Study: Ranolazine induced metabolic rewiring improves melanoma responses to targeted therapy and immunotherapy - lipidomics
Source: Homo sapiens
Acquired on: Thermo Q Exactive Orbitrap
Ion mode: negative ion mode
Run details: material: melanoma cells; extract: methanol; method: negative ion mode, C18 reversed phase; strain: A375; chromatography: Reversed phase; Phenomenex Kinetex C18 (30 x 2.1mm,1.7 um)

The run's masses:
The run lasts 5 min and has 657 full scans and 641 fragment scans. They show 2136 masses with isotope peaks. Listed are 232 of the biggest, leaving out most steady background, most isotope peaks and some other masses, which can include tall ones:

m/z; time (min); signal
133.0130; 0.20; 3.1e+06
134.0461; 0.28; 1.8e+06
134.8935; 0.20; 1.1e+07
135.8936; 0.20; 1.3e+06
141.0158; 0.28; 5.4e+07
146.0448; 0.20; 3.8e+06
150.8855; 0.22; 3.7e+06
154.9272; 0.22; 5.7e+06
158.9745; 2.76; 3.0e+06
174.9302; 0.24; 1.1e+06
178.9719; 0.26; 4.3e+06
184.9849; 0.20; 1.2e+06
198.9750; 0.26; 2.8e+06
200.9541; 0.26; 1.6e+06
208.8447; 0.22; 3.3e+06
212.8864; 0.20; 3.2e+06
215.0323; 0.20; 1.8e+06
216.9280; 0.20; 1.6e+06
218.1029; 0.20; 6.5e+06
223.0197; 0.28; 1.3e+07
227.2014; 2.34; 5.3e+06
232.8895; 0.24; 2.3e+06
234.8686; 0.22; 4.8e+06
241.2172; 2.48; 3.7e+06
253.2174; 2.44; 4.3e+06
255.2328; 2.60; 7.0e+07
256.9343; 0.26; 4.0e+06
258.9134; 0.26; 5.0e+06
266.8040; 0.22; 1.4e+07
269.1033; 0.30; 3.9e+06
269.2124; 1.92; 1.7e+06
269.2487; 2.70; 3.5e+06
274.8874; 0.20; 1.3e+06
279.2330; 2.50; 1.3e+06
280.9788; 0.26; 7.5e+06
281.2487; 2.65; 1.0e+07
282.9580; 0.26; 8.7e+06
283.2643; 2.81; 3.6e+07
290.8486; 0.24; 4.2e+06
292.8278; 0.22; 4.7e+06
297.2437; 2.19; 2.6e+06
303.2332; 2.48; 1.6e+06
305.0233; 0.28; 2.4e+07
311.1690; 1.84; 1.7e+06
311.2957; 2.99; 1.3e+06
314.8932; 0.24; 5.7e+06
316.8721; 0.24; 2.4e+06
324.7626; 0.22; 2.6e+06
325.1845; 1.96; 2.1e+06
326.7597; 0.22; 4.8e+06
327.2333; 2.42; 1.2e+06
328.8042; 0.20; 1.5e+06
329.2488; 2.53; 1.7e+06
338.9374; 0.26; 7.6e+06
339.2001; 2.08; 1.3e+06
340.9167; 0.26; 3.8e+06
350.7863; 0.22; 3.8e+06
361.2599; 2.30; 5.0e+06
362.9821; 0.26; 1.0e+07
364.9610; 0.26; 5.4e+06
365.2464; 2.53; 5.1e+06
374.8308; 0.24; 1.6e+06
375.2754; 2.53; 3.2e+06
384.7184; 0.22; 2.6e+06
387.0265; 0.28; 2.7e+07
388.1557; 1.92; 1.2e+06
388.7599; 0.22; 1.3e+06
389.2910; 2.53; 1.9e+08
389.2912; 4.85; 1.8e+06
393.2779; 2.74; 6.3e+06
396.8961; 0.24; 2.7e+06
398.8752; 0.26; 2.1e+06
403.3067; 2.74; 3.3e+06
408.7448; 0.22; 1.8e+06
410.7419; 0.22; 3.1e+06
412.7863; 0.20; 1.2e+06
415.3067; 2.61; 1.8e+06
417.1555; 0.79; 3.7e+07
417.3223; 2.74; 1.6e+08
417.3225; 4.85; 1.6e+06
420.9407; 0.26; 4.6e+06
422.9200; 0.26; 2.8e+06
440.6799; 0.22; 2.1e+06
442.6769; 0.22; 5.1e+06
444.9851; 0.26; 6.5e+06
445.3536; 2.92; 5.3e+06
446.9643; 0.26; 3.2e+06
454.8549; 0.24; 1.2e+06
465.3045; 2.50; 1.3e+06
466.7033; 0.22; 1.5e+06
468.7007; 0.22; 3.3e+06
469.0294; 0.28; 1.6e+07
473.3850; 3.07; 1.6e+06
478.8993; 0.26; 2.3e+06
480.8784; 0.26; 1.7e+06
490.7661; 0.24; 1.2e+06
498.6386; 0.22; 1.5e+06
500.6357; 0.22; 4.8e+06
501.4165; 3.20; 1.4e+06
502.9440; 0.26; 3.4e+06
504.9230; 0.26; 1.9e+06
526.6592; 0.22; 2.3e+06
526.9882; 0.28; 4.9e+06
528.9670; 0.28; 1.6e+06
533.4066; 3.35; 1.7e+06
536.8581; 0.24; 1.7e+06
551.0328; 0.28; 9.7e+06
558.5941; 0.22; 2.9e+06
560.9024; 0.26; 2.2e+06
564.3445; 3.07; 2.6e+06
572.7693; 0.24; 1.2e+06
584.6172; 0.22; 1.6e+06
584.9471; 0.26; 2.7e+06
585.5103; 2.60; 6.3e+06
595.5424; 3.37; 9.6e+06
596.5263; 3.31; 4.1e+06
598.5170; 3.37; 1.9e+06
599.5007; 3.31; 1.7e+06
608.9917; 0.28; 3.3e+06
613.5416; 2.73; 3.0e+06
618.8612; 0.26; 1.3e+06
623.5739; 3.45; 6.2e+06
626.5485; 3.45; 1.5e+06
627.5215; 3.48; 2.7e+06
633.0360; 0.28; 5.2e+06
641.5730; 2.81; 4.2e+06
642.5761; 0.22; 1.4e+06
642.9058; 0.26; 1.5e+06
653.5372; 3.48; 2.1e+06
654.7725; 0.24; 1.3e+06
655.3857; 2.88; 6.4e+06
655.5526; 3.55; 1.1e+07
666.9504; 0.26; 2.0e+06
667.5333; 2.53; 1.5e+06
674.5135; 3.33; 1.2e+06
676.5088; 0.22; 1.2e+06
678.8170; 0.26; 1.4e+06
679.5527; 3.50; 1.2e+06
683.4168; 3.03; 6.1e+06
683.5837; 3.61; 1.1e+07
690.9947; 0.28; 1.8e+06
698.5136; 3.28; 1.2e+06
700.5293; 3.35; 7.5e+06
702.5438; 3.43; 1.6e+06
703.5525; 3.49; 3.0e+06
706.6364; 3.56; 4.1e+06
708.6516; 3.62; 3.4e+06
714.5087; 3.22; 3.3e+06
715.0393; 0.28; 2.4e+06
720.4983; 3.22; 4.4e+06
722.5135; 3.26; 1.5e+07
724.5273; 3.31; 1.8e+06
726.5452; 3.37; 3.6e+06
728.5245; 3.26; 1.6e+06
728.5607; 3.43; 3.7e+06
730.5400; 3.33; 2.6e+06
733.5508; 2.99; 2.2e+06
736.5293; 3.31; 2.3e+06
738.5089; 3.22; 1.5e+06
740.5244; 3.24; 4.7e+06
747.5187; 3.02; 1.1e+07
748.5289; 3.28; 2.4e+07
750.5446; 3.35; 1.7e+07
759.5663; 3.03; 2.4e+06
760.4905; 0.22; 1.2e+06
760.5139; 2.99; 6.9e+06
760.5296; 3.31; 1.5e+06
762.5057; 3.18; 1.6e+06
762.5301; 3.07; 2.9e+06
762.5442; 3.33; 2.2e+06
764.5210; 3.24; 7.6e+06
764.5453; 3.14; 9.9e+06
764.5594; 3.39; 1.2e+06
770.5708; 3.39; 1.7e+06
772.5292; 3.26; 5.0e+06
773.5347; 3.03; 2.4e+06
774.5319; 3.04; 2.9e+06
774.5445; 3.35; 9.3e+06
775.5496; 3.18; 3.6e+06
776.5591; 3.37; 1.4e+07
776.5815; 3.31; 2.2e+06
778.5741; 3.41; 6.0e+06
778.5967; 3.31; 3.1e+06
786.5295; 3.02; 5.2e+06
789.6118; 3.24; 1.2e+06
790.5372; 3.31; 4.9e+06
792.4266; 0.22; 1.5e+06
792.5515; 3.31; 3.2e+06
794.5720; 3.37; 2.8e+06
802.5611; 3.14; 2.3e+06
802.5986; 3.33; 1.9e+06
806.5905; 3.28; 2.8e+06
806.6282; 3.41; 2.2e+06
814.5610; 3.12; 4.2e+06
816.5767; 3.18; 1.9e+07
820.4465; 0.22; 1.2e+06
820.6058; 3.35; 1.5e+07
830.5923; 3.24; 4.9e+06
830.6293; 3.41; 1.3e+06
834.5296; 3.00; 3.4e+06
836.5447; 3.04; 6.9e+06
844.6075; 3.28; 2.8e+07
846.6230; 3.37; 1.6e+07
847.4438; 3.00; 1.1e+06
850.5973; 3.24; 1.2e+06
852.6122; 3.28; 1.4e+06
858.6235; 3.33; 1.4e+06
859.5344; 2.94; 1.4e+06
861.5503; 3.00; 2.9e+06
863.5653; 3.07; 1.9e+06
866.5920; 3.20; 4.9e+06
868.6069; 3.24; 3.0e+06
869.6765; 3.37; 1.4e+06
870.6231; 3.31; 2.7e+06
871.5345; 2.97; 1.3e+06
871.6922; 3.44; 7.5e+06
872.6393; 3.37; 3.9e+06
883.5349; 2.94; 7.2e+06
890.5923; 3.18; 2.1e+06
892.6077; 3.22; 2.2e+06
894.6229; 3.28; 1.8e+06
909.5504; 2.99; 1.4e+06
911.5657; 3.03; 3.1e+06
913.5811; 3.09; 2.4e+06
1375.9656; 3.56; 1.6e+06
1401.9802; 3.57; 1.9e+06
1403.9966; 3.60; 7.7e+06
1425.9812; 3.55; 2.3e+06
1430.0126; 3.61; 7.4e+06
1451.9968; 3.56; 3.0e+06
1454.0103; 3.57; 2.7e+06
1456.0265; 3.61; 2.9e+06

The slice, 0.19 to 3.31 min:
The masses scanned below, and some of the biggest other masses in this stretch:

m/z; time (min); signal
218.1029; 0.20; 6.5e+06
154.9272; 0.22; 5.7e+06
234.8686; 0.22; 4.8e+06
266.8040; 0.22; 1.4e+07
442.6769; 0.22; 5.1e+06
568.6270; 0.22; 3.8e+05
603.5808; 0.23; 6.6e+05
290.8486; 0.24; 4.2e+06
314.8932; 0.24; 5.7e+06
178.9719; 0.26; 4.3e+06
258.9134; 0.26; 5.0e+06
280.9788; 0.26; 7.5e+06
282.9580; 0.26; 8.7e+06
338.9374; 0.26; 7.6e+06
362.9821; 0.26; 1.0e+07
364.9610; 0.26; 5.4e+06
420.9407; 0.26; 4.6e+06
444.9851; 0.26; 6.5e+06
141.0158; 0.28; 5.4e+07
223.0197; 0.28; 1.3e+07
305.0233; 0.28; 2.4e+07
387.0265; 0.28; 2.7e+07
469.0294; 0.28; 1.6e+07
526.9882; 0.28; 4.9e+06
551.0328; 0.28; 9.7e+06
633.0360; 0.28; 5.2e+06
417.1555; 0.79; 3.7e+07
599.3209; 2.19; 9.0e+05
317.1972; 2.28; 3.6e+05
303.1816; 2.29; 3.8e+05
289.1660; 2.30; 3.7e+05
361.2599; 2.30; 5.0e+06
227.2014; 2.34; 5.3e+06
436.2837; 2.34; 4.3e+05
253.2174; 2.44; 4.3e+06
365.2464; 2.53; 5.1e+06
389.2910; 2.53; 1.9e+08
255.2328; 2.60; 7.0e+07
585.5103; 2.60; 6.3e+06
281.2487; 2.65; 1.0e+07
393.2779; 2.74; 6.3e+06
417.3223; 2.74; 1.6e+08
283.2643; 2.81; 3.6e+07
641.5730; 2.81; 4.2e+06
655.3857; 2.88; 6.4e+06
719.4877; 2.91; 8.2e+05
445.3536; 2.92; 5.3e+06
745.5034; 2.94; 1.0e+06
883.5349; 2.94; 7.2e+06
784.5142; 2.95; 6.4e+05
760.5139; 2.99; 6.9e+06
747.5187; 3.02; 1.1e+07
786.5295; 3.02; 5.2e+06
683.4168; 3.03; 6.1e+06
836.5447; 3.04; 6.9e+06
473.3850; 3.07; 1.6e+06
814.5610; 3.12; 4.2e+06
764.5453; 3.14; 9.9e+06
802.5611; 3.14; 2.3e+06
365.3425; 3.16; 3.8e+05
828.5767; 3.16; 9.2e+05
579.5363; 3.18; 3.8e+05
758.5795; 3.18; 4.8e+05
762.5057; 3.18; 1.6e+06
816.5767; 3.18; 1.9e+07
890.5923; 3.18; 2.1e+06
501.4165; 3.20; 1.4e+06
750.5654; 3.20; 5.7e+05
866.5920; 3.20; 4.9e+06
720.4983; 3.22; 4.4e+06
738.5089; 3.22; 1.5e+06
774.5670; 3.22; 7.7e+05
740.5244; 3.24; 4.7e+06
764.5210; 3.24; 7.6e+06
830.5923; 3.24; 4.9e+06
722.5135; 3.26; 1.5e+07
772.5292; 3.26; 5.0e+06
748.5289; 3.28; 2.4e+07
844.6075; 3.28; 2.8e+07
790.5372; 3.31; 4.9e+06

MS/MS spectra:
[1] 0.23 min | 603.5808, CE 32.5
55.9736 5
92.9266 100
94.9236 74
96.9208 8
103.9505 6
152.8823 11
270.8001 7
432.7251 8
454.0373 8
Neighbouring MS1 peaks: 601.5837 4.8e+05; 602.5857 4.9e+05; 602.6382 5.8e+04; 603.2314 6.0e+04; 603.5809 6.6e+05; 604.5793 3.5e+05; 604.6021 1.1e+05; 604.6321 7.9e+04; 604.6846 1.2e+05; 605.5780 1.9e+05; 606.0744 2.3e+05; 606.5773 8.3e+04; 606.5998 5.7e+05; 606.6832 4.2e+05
Reads as inorganic or metal-containing ion. Confidence 0.65.

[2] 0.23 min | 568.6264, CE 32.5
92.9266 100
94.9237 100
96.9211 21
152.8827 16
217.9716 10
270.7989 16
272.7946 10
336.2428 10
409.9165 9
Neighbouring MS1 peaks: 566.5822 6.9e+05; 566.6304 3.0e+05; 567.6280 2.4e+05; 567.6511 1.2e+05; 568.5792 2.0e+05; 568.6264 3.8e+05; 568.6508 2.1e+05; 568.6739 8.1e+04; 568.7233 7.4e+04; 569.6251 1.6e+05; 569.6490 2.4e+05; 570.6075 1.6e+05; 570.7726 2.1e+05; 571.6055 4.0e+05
Reads as inorganic or metal-containing ion. Confidence 0.65. The spectrum may be mixed.

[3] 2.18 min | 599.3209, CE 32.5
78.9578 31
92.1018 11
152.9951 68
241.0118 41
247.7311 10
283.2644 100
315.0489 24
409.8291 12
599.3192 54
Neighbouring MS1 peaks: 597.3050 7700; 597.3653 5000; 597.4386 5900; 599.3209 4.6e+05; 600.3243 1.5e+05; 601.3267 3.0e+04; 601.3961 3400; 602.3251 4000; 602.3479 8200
[M-H]- of LPI 18:0, C27H53O12P (rule-based lipid annotation).
Fragment ions: 152.9951 C3H6O5P-; 241.0118 C6H10O8P-; 283.2644 C18H35O2-; 315.0489 C9H16O10P-; 599.3192 C27H52O12P- (precursor)

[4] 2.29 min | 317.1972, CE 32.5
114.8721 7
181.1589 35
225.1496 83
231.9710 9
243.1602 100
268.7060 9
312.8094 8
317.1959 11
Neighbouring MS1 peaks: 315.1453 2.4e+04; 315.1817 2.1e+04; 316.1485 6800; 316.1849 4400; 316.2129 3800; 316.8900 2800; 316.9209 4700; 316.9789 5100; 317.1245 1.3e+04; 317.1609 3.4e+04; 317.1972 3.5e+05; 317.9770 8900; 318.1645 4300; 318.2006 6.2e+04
Composition C16H29O6-; not identified further. Confidence 1.00.
Fragment ions: 181.1589 C12H21O- (C4H8O5 lost); 225.1496 C13H21O3- (C3H8O3 lost); 243.1602 C13H23O4- (C3H6O2 lost); 317.1959 C16H29O6- (precursor)

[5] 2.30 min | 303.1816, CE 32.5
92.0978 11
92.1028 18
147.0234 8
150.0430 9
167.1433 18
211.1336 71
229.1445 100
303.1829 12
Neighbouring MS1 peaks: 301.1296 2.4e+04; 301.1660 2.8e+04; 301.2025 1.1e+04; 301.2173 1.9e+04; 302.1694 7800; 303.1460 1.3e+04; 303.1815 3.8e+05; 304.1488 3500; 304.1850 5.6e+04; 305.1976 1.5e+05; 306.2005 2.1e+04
Composition C15H27O6-; not identified further. Confidence 1.00.
Fragment ions: 167.1433 C11H19O- (C4H8O5 lost); 211.1336 C12H19O3- (C3H8O3 lost); 229.1445 C12H21O4- (C3H6O2 lost); 303.1829 C15H27O6- (precursor)

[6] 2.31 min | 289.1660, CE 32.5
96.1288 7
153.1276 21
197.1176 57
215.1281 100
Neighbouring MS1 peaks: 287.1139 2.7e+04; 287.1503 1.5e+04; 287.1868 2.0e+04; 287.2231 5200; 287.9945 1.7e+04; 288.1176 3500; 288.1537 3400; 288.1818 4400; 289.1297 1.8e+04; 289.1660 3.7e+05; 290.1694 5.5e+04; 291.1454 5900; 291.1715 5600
Composition C14H25O6-; not identified further. Confidence 1.00.
Fragment ions: 153.1276 C10H17O- (C4H8O5 lost); 197.1176 C11H17O3- (C3H8O3 lost); 215.1281 C11H19O4- (C3H6O2 lost)

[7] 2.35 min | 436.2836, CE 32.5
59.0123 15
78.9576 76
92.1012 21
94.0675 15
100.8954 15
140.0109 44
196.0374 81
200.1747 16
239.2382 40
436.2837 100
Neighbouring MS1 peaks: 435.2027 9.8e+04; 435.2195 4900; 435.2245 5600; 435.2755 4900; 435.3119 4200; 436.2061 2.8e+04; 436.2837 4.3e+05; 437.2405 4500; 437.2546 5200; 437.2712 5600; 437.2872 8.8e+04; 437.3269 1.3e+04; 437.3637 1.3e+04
Composition C21H43NO6P-; not identified further. Confidence 0.98. Likely class: Glycerophospholipids.
Fragment ions: 140.0109 C2H7NO4P-; 196.0374 C5H11NO5P-; 239.2382 C16H31O- (C5H12NO5P lost); 436.2837 C21H43NO6P- (precursor)

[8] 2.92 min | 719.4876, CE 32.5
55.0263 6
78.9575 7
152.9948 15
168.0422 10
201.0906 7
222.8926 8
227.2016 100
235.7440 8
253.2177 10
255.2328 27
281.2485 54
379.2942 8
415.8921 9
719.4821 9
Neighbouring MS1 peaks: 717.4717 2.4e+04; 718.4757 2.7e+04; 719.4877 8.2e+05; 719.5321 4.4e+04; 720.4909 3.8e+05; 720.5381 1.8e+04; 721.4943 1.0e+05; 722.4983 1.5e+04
PG 14:0_18:1, C38H73O10P, [M-H]-; phosphatidylglycerol (or its isomer BMP) by its class-specific fragments. Chain lengths come from the fragments; sn-positions and double-bond positions are open.
Fragment ions: 152.9948 C3H6O5P-; 168.0422 C8H8O4-•; 201.0906 C6H18O5P-; 227.2016 C14H27O2-; 253.2177 C16H29O2-; 255.2328 C16H31O2-; 281.2485 C18H33O2-; 719.4821 C38H72O10P- (precursor)

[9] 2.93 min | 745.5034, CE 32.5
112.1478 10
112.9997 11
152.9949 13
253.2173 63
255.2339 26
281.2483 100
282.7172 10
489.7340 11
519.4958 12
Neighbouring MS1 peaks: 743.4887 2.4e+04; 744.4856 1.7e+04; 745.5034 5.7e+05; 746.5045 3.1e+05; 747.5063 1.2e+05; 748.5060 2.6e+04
phosphatidylglycerol (or its isomer BMP); PG 16:1_18:1; C40H75O10P; [M-H]-.
Fragment ions: 152.9949 C3H6O5P-; 253.2173 C16H29O2-; 255.2339 C16H31O2-; 281.2483 C18H33O2-

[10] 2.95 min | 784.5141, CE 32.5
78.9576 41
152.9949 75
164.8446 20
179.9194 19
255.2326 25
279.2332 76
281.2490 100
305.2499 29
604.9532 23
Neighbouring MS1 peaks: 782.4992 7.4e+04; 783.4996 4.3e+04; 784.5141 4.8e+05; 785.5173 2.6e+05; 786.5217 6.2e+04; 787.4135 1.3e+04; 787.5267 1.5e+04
Ion C42H75NO10P-, likely [M-H]- of C42H76NO10P; structure open. Confidence 0.96. Likely class: Glycerophospholipids.
Fragment ions: 152.9949 C3H6O5P-; 255.2326 C16H31O2-; 279.2332 C18H31O2-; 281.2490 C18H33O2-

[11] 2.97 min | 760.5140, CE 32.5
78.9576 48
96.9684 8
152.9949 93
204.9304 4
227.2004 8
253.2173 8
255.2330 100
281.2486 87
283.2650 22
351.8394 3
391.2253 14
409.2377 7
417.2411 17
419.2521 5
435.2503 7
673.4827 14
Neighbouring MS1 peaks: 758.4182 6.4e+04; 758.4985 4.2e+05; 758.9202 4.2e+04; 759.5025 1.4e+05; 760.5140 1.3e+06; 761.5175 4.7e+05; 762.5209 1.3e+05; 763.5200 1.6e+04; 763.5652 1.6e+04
Fragments are those of a phosphatidylserine. Mass fits PS 16:0_18:1, C40H76NO10P, as [M-H]-.
Fragment ions: 152.9949 C3H6O5P-; 253.2173 C16H29O2-; 255.2330 C16H31O2-; 281.2486 C18H33O2-; 283.2650 C18H35O2-; 391.2253 C19H36O6P-; 409.2377 C26H33O4-; 417.2411 C21H38O6P-; 435.2503 C21H40O7P-; 673.4827 C37H70O8P- (C3H5NO2 lost)

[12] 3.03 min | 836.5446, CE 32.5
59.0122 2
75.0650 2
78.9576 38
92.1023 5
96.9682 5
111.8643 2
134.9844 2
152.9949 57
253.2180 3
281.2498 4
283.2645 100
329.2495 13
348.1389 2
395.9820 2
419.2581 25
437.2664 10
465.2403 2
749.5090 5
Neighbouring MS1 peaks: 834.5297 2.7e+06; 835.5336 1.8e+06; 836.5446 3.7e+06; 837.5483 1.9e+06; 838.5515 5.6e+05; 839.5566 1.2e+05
[M-H]- of PS 18:0_22:5, C46H80NO10P (rule-based lipid annotation).
Fragment ions: 152.9949 C3H6O5P-; 283.2645 C18H35O2-; 329.2495 C22H33O2-; 437.2664 C21H42O7P-

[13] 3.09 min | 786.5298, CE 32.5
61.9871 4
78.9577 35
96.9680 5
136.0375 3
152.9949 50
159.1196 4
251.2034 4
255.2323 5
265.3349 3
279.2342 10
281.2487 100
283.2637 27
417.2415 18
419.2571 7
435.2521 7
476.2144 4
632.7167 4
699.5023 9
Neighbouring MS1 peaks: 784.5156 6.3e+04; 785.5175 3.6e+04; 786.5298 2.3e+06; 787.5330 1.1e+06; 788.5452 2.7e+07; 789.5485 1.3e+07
Ion C42H77NO10P-, likely [M-H]- of C42H78NO10P; structure open. Confidence 0.97. Likely class: Glycerophospholipids.
Fragment ions: 152.9949 C3H6O5P-; 255.2323 C16H31O2-; 281.2487 C18H33O2-; 283.2637 C18H35O2-; 417.2415 C21H38O6P-; 419.2571 C21H40O6P-; 435.2521 C21H40O7P-

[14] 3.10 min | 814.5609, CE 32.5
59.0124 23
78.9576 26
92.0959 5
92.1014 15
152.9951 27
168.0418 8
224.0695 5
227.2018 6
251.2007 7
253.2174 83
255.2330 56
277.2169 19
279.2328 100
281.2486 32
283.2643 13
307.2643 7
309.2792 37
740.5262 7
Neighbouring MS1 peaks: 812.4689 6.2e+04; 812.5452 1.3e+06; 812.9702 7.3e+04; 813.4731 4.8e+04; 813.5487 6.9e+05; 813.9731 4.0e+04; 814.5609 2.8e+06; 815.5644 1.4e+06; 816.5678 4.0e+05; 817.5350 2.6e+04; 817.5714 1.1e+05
The fragments point to phosphatidylcholine: PC 16:1_18:2, C42H78NO8P, [M+CH3COO]-.
Fragment ions: 152.9951 C3H6O5P-; 224.0695 C7H15NO5P-; 227.2018 C14H27O2-; 251.2007 C16H27O2-; 253.2174 C16H29O2-; 255.2330 C16H31O2-; 277.2169 C18H29O2-; 279.2328 C18H31O2-; 281.2486 C18H33O2-; 283.2643 C18H35O2-; 307.2643 C20H35O2-; 309.2792 C20H37O2-

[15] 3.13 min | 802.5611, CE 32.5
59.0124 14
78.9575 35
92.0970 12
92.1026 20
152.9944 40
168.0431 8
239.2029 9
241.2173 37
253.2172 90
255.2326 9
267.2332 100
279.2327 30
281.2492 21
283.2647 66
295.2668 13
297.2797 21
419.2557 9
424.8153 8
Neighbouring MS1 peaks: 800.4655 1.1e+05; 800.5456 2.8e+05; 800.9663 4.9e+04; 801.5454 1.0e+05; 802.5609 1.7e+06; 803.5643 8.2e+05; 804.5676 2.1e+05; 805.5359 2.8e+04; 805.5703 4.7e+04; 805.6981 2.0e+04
Ion C43H81NO10P-, likely [M+HCOO]- of C42H80NO8P; structure open. Confidence 0.95. Likely class: Glycerophospholipids.
Fragment ions: 168.0431 C4H11NO4P-; 241.2173 C15H29O2-; 253.2172 C16H29O2-; 255.2326 C16H31O2-; 267.2332 C17H31O2-; 279.2327 C18H31O2-; 281.2492 C18H33O2-; 283.2647 C18H35O2-; 297.2797 C19H37O2-; 419.2557 C21H40O6P-

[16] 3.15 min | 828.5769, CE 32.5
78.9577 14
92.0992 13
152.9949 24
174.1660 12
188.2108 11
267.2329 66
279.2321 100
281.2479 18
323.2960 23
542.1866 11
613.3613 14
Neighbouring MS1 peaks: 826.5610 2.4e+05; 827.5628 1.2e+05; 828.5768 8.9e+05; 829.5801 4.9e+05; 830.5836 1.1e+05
Ion C45H83NO10P-, likely [M+HCOO]- of C44H82NO8P; structure open. Confidence 0.85. Likely class: Glycerophospholipids.
Fragment ions: 152.9949 C3H6O5P-; 267.2329 C17H31O2-; 279.2321 C18H31O2-; 281.2479 C18H33O2-; 323.2960 C21H39O2-

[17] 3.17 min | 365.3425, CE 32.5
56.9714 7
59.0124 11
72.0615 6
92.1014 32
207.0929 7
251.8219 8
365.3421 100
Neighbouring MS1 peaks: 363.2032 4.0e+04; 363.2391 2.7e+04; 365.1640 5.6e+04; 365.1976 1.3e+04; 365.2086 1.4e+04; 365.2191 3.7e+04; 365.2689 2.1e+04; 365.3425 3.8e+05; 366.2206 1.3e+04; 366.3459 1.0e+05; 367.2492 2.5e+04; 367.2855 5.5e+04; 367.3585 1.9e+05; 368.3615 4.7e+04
Tentative composition C24H45O2-.

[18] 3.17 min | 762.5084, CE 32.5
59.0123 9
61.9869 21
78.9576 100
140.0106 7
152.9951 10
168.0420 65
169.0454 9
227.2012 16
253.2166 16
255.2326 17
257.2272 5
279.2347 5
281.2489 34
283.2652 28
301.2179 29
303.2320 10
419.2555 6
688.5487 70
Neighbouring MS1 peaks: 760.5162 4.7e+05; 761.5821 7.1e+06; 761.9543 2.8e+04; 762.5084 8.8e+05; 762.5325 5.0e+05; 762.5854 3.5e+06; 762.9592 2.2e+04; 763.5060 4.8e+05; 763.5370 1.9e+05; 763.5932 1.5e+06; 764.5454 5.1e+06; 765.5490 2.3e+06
Tentative composition C43H73NO8P-. The spectrum may be mixed.

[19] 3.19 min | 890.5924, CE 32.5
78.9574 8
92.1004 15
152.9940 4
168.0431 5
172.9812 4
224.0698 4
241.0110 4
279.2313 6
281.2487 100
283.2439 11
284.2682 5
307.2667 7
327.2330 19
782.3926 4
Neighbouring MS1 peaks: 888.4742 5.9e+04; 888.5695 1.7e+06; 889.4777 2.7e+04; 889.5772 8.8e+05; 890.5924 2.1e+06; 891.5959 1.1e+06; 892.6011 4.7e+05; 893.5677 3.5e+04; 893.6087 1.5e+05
Ion C50H85NO10P-, likely [M+CH3COO]- of C48H82NO8P; structure open. Confidence 0.94. Likely class: Glycerophospholipids.
Fragment ions: 168.0431 C4H11NO4P-; 224.0698 C7H15NO5P-; 241.0110 C6H10O8P-; 281.2487 C18H33O2-; 283.2439 C21H31-; 327.2330 C22H31O2-

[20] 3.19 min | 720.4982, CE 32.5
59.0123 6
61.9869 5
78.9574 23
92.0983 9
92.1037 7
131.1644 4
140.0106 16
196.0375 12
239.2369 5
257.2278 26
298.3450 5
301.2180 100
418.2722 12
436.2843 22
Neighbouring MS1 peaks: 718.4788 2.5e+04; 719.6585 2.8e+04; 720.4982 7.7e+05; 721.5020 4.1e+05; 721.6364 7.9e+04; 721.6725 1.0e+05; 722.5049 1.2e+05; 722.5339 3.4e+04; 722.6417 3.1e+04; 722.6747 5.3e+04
Tentatively the lipid PE O-36:6 (C41H72NO7P, [M-H]-). Confidence 0.51.
Fragment ions: 140.0106 C6H4O4-•; 196.0375 C5H11NO5P-; 257.2278 C19H29-; 301.2180 C20H29O2-; 418.2722 C21H41NO5P-; 436.2843 C21H43NO6P-

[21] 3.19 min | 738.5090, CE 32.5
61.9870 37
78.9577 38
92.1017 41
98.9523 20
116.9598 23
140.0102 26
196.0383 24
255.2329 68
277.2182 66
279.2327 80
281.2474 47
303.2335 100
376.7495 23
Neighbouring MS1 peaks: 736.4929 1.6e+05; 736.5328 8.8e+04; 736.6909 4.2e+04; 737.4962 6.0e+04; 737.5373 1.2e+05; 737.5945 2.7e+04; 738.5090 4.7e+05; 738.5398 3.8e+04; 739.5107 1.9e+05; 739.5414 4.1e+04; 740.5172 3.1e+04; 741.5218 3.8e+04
Lipid: PE 36:4 (C41H74NO8P, [M-H]-).
Fragment ions: 196.0383 C5H11NO5P-; 255.2329 C16H31O2-; 277.2182 C18H29O2-; 279.2327 C18H31O2-; 303.2335 C20H31O2-

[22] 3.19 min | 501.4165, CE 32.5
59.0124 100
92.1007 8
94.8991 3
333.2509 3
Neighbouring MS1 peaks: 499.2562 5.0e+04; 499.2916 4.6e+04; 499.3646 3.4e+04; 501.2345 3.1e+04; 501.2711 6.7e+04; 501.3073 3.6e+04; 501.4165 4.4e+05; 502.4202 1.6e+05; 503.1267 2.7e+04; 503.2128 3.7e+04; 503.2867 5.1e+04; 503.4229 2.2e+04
Tentative composition C29H57O6-.

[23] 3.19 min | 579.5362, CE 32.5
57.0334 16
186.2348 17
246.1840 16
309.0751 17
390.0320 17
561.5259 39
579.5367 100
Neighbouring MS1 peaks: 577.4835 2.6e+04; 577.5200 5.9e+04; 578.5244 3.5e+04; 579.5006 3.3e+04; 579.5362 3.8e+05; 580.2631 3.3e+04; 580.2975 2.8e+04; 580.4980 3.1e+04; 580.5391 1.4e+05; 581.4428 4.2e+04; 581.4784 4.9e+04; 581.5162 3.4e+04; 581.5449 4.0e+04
Tentative composition C37H71O4-.

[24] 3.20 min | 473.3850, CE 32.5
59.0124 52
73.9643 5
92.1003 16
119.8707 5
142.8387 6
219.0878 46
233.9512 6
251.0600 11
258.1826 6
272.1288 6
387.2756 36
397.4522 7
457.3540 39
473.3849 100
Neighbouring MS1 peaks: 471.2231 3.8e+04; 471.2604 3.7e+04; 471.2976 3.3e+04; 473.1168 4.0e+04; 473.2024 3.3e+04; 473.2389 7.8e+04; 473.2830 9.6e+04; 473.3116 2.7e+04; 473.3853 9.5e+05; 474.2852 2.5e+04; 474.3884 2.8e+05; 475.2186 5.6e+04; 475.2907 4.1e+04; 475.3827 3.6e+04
Tentative composition C27H53O6-. A better scan would help confirm this. Confidence 0.69.
Fragment ions: 219.0878 C9H15O6-; 387.2756 C21H39O6- (C6H14 lost); 457.3540 C26H49O6- (CH4 lost); 473.3849 C27H53O6- (precursor)

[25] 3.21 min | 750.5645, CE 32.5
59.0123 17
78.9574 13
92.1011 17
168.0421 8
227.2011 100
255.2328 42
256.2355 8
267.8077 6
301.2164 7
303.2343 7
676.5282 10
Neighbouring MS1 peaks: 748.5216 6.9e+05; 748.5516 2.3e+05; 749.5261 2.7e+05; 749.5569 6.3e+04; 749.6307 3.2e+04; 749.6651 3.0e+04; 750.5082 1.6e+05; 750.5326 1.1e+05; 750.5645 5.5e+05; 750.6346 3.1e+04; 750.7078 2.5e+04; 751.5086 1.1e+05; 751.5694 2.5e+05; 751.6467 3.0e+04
Tentatively the lipid PC O-31:0 (C39H80NO7P, [M+HCOO]-). Confidence 0.53.
Fragment ions: 227.2011 C14H27O2-; 255.2328 C16H31O2-; 301.2164 C20H29O2-; 676.5282 C37H75NO7P- (C3H6O2 lost)

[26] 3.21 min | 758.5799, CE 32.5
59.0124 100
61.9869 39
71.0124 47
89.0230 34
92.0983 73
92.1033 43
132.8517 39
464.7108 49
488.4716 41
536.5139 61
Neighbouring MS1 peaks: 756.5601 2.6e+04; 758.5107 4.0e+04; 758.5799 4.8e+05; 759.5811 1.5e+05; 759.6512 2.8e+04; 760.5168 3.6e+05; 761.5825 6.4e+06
Tentative composition C42H80NO10-. A better scan would help confirm this.

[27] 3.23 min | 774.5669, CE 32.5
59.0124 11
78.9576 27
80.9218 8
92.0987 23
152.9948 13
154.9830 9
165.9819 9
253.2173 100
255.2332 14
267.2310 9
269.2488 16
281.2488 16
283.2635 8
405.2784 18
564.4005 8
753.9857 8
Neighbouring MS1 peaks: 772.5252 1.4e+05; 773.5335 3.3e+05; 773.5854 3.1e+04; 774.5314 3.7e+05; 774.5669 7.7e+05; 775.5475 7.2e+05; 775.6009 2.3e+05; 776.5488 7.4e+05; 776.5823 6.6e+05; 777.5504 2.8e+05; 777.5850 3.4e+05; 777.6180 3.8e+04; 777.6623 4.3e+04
Tentatively the lipid PC O-32:2 (C40H78NO7P, [M+CH3COO]-). Confidence 0.69.
Fragment ions: 152.9948 C3H6O5P-; 253.2173 C16H29O2-; 255.2332 C16H31O2-; 269.2488 C17H33O2-; 281.2488 C18H33O2-; 283.2635 C18H35O2-

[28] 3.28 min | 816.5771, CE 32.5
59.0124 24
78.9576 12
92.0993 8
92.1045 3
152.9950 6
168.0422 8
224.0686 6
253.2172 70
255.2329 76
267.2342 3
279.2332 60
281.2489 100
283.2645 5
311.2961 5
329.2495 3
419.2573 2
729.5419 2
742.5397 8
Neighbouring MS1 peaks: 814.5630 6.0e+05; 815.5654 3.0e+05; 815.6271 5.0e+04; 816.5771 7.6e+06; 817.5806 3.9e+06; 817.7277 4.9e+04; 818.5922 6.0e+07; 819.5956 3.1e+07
Level 3: PC 34:2 | C42H80NO8P | [M+CH3COO]-.
Fragment ions: 152.9950 C3H6O5P-; 168.0422 C4H11NO4P-; 224.0686 C7H15NO5P-; 253.2172 C16H29O2-; 255.2329 C16H31O2-; 279.2332 C18H31O2-; 281.2489 C18H33O2-; 283.2645 C18H35O2-; 311.2961 C20H39O2-; 742.5397 C41H77NO8P- (C3H6O2 lost)

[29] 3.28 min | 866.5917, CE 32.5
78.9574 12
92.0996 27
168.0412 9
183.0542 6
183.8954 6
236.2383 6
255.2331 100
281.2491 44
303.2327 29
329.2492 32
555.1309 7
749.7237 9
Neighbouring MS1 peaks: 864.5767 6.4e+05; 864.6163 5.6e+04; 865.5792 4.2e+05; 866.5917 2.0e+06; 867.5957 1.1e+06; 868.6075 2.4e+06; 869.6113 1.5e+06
Ion C48H85NO10P-, likely [M+CH3COO]- of C46H82NO8P; structure open. Confidence 0.79. Likely class: Glycerophospholipids.
Fragment ions: 236.2383 C16H30N-; 255.2331 C16H31O2-; 281.2491 C18H33O2-; 303.2327 C20H31O2-; 329.2492 C22H33O2-

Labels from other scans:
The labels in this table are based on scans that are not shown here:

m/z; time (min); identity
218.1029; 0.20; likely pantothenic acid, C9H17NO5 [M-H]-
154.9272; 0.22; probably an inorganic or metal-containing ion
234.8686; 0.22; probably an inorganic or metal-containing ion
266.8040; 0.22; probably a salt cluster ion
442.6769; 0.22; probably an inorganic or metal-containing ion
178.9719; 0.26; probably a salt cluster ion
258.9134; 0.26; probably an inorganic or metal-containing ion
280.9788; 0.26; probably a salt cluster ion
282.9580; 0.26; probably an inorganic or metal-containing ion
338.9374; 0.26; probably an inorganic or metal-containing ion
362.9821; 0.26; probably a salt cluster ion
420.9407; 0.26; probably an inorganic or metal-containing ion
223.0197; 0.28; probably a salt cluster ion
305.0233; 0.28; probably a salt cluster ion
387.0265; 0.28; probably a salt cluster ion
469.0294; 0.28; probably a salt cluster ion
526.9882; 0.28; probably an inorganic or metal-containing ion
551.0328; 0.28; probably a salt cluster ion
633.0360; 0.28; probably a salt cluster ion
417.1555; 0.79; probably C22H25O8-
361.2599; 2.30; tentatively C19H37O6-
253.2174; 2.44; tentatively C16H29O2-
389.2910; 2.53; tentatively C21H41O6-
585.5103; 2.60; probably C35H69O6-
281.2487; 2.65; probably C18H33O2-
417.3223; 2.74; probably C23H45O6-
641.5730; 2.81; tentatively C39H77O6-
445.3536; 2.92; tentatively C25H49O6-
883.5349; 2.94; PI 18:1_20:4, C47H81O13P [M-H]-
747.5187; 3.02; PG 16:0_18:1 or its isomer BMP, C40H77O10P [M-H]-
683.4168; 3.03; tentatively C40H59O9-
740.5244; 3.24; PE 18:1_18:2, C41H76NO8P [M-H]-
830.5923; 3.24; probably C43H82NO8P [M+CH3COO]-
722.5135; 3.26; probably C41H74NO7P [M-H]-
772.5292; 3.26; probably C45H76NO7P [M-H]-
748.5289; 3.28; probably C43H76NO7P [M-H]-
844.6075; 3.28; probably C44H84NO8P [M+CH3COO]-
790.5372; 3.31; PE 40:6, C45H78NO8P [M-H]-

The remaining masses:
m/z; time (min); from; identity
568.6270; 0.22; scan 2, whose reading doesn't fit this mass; unknown
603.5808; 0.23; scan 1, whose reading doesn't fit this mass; unknown
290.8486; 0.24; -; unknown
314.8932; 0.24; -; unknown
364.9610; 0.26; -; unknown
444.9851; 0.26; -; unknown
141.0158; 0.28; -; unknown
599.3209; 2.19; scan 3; LPI 18:0, C27H53O12P [M-H]-
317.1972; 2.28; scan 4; C16H29O6-
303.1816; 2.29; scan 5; C15H27O6-
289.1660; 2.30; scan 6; C14H25O6-
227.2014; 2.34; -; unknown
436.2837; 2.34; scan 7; C21H43NO6P-
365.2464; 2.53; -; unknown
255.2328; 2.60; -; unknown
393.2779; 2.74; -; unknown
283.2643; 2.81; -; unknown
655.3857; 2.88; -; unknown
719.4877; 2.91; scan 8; PG 14:0_18:1 or its isomer BMP, C38H73O10P [M-H]-
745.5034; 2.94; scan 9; PG 16:1_18:1 or its isomer BMP, C40H75O10P [M-H]-
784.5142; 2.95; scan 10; probably C42H76NO10P [M-H]-
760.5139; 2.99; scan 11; PS 16:0_18:1, C40H76NO10P [M-H]-
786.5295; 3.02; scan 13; probably C42H78NO10P [M-H]-
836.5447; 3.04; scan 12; PS 18:0_22:5, C46H80NO10P [M-H]-
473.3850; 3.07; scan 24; tentatively C27H53O6-
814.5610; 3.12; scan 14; PC 16:1_18:2, C42H78NO8P [M+CH3COO]-
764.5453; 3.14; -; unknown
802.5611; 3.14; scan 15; probably C42H80NO8P [M+HCOO]-
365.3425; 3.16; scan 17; tentatively C24H45O2-
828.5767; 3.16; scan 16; probably C44H82NO8P [M+HCOO]-
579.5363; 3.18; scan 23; tentatively C37H71O4-
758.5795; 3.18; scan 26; tentatively C42H80NO10-
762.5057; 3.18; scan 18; tentatively C43H73NO8P- (the spectrum may be mixed)
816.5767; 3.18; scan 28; PC 34:2, C42H80NO8P [M+CH3COO]-
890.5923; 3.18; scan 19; probably C48H82NO8P [M+CH3COO]-
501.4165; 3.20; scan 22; tentatively C29H57O6-
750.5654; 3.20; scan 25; tentatively PC O-31:0, C39H80NO7P [M+HCOO]-
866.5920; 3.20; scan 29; probably C46H82NO8P [M+CH3COO]-
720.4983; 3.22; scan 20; tentatively PE O-36:6, C41H72NO7P [M-H]-
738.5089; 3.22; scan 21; PE 36:4, C41H74NO8P [M-H]-
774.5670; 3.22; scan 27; tentatively PC O-32:2, C40H78NO7P [M+CH3COO]-
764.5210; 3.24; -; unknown